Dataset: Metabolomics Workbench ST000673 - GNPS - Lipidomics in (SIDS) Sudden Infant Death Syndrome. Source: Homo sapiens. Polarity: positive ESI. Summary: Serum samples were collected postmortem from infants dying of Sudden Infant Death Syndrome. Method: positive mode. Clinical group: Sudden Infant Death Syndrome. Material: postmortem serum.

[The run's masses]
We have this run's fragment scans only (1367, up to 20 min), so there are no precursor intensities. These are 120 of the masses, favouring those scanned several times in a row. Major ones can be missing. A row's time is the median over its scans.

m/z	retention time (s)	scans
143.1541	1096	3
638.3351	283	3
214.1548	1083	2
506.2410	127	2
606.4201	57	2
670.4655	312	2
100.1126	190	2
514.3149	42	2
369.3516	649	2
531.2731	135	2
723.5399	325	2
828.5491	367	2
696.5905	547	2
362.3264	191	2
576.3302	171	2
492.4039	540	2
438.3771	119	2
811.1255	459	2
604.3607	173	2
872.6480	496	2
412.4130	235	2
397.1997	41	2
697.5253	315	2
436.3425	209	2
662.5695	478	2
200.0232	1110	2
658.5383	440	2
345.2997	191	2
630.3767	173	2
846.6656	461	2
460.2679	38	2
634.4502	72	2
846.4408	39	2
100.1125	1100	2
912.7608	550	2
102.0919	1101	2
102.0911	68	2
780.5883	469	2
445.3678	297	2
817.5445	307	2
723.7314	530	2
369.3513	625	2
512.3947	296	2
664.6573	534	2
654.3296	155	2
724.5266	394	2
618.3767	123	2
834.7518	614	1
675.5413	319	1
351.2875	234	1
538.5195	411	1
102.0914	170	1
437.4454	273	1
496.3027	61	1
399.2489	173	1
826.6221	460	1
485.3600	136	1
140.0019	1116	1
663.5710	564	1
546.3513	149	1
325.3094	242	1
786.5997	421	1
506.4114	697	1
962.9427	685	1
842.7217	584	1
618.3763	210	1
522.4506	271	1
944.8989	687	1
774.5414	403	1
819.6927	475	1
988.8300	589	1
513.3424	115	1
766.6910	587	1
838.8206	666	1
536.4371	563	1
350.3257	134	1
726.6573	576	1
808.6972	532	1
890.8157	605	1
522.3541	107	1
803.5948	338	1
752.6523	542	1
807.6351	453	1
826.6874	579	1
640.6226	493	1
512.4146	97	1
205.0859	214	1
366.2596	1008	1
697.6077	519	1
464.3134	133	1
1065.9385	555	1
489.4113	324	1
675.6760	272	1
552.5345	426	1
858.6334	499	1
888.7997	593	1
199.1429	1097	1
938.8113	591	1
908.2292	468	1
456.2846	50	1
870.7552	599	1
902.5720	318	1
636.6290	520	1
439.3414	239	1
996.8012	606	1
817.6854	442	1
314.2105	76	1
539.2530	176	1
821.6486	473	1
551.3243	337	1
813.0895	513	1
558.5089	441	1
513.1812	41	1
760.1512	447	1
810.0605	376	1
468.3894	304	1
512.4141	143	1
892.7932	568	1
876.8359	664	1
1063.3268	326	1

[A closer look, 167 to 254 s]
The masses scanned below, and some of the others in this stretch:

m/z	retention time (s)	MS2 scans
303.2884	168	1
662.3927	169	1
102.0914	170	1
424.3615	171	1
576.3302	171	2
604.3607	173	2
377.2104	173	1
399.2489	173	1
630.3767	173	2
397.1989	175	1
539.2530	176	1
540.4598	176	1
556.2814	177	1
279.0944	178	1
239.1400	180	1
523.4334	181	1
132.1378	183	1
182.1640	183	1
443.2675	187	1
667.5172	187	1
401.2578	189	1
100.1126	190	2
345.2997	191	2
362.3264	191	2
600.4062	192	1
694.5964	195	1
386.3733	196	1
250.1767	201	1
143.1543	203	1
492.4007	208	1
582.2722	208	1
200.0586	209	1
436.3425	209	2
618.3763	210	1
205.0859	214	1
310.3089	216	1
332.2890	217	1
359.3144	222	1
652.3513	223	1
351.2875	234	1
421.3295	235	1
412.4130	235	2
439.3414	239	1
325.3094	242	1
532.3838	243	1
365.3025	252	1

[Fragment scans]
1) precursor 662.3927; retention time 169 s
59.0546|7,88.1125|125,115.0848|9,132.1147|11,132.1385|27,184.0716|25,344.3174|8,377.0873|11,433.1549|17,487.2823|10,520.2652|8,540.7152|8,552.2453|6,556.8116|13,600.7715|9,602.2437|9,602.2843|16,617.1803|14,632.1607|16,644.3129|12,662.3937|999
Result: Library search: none. No confident formula. Small ions: 132.1385 C7H18NO+, 88.1125 C5H14N+.

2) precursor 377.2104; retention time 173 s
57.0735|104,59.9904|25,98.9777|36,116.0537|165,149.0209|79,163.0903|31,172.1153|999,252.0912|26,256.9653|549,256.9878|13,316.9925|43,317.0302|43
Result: Tentative composition C18H37N2S3+.
Fragment ions:
116.0537 = C5H10NS+
149.0209 = C4H9N2S2+
172.1153 = C9H18NS+
Ranked candidates for C18H36N2S3 [M+H]+:
dibutylcarbamothioyl N,N-dibutylcarbamodithioate, CCCCN(CCCC)C(=S)SC(=S)N(CCCC)CCCC 13%
CC(C)CN(CC(C)C)C(=S)SC(=S)N(CC(C)C)CC(C)C 10%
something else 77%

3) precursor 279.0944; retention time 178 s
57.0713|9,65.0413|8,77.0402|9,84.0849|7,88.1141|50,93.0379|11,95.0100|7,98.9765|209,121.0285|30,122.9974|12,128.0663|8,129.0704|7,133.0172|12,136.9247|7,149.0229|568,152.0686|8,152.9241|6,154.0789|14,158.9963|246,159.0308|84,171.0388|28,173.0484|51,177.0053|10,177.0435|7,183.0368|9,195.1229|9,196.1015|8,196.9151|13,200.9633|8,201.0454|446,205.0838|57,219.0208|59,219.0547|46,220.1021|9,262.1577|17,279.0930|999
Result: The ion is C18H16OP+.

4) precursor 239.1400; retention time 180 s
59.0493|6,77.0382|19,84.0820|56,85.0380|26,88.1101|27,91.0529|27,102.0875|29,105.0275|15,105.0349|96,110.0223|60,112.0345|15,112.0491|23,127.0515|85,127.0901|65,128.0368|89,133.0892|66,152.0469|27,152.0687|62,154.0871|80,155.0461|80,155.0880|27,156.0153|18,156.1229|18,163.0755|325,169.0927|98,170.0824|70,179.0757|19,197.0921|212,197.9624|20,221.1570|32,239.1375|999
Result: Tentative composition C12H19N2O3+. This spectrum alone may not be enough to confirm it.
Fragment ions:
77.0382 = C6H5+
133.0892 = C9H11N+•
154.0871 = C8H12NO2+ (loss of C4H7NO)
155.0461 = C6H7N2O3+ (loss of C6H12)
163.0755 = C10H11O2+ (loss of C2H8N2O)
197.0921 = C9H13N2O3+ (loss of C3H6)
239.1375 = C12H19N2O3+ precursor

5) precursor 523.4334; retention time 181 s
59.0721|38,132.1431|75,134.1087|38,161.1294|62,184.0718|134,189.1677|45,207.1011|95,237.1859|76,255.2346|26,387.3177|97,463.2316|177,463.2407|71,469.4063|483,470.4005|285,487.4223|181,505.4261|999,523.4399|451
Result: Tentative composition C32H59O5+. This ion alone may not settle the call.
Fragment ions:
207.1011 = C12H15O3+
237.1859 = C15H25O2+
469.4063 = C32H53O2+ (loss of 3 H2O)
505.4261 = C32H57O4+ (loss of H2O)
523.4399 = C32H59O5+ precursor

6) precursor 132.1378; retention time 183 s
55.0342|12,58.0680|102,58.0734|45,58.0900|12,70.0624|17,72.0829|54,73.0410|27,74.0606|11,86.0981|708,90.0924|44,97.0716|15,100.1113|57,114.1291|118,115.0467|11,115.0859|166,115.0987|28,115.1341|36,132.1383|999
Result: Tentative composition C7H18NO+. This spectrum alone may not be enough to confirm it.

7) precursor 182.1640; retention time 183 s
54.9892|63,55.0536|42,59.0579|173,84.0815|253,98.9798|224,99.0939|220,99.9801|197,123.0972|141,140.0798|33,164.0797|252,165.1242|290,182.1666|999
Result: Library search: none. No confident formula. Small ions: 84.0815 C5H10N+, 55.0536 C4H7+.

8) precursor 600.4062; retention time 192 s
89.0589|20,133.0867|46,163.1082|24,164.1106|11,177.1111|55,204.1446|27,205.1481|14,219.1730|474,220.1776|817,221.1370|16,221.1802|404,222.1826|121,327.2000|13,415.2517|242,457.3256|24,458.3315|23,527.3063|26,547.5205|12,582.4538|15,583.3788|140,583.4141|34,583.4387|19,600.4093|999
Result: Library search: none. No confident formula. Neutral losses: NH3 to 583.3788. Small ions: 133.0867 C6H13O3+.

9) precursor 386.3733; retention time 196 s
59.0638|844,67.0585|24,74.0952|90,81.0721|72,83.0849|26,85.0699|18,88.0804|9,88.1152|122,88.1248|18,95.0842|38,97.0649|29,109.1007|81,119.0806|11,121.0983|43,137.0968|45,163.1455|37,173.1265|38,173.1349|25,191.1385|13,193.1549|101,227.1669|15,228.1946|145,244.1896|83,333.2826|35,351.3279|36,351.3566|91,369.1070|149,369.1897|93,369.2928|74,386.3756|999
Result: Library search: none. No confident formula. Small ions: 137.0968 C9H13O+, 109.1007 C8H13+.

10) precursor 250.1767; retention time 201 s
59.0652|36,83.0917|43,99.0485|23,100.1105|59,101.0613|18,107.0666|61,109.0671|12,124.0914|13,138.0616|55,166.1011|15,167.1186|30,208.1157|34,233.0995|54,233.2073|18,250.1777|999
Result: Tentative composition C13H25NNaO2+. This ion alone may not settle the call.

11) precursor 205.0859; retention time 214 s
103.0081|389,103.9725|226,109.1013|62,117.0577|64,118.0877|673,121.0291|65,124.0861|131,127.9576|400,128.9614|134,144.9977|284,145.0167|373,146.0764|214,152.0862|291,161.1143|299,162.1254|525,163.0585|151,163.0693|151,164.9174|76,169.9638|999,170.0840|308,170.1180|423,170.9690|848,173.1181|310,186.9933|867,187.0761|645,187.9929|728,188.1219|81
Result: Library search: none. No confident formula. Neutral losses: H2O to 187.0761. Small ions: 170.1180 C9H16NO2+, 124.0861 C6H10N3+.

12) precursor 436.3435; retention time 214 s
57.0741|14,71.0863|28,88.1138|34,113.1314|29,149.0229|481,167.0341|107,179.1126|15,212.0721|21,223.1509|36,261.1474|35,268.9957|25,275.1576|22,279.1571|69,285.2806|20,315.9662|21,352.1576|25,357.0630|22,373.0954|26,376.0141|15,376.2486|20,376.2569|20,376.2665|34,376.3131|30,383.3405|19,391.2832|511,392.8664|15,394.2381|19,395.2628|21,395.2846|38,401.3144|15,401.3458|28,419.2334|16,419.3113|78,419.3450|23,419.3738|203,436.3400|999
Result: Tentative composition C26H46NO4+. A better scan would help confirm this.
Fragment ions:
71.0863 = C5H11+
149.0229 = C8H5O3+
167.0341 = C8H7O4+
391.2832 = C24H39O4+ (loss of C2H7N)
436.3400 = C26H46NO4+ precursor
Ranked candidates for C26H42O4 [M+NH4]+:
Diisononyl phthalate, CC(C)CCCCCCOC(=O)c1ccccc1C(=O)OCCCCCCC(C)C 34%
Bis(3,5,5-trimethylhexyl) phthalate, CC(CCOC(=O)c1ccccc1C(=O)OCCC(C)CC(C)(C)C)CC(C)(C)C 3%
something else 63%

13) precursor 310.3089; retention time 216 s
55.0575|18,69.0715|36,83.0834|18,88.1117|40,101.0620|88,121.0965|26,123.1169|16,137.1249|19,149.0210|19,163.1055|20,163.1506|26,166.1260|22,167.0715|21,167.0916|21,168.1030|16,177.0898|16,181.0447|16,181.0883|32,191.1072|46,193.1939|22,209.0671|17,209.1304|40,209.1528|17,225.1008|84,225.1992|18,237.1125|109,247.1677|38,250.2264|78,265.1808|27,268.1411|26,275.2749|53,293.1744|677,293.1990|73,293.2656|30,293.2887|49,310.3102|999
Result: Tentative composition C20H40NO+. A better scan would help confirm this.

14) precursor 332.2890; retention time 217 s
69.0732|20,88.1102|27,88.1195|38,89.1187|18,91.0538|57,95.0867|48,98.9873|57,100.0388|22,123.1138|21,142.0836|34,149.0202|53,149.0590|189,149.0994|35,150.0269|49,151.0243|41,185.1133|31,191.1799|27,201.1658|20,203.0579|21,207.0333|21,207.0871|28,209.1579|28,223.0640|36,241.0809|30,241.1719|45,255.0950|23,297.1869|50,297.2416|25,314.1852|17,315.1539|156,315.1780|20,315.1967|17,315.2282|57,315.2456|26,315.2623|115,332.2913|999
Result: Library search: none. No confident formula. Neutral losses: NH3 to 315.2623. Small ions: 100.0388 C4H6NO2+, 91.0538 C7H7+.

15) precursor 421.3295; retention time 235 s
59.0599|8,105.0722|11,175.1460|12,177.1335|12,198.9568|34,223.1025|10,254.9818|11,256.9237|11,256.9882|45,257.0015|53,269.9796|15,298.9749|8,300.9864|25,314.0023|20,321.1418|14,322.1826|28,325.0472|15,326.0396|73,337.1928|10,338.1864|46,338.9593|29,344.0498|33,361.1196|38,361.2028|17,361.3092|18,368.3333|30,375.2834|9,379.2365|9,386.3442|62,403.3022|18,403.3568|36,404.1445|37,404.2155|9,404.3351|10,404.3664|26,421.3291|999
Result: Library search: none. No confident formula. Neutral losses: C2H4O2 to 361.3092. Small ions: 59.0599 C2H7N2+.

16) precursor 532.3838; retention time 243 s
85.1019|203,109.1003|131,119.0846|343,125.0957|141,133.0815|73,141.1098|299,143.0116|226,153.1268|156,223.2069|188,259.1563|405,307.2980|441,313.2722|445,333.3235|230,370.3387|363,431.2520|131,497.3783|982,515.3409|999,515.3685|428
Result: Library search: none. No confident formula. Small ions: 109.1003 C8H13+, 85.1019 C6H13+.

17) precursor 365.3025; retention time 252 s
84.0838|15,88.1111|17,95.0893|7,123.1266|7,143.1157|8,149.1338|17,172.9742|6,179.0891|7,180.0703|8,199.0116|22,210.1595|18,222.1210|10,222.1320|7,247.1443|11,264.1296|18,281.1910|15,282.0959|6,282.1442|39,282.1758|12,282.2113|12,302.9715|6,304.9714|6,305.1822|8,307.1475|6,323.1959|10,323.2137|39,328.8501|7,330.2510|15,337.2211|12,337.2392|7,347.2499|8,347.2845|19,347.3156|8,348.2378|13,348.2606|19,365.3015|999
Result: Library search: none. No confident formula. Small ions: 88.1111 C5H14N+.

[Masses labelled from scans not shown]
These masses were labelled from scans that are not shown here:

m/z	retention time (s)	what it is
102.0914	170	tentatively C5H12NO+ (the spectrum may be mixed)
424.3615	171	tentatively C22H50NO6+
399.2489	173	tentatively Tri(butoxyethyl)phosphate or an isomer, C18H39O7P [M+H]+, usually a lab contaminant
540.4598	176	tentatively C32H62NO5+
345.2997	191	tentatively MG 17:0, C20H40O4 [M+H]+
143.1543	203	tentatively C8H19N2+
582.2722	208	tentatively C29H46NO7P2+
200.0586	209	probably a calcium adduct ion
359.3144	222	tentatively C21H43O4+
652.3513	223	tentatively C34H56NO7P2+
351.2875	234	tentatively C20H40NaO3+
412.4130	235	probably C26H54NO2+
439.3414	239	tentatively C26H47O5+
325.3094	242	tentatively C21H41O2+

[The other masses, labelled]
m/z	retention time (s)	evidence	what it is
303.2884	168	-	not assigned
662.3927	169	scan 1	not assigned
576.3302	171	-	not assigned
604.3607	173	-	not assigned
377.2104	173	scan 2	tentatively C18H37N2S3+
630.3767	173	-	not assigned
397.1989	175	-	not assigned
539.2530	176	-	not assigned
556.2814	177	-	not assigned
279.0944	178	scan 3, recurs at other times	probably C18H16OP+ (perhaps background, or a peak's tail)
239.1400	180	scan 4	tentatively C12H19N2O3+
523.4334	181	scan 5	tentatively C32H59O5+
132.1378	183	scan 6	tentatively C7H18NO+
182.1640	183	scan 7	not assigned
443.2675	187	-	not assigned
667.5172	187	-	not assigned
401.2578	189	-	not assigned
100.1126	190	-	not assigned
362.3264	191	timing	probably [M+NH4]+ of the molecule that gives 345.2997 (tentatively MG 17:0)
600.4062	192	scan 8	not assigned
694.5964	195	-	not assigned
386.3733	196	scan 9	not assigned
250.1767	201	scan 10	tentatively C13H25NNaO2+
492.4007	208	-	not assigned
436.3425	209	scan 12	tentatively C26H46NO4+
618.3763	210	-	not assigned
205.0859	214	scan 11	not assigned
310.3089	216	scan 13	tentatively C20H40NO+
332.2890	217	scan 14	not assigned
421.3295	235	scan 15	not assigned
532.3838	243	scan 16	not assigned
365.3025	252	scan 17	not assigned

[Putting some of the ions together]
- At 191 s, 2 masses probably come from one molecule, tentatively MG 17:0 (C20H40O4): 345.2997 [M+H]+ and 362.3264 [M+NH4]+.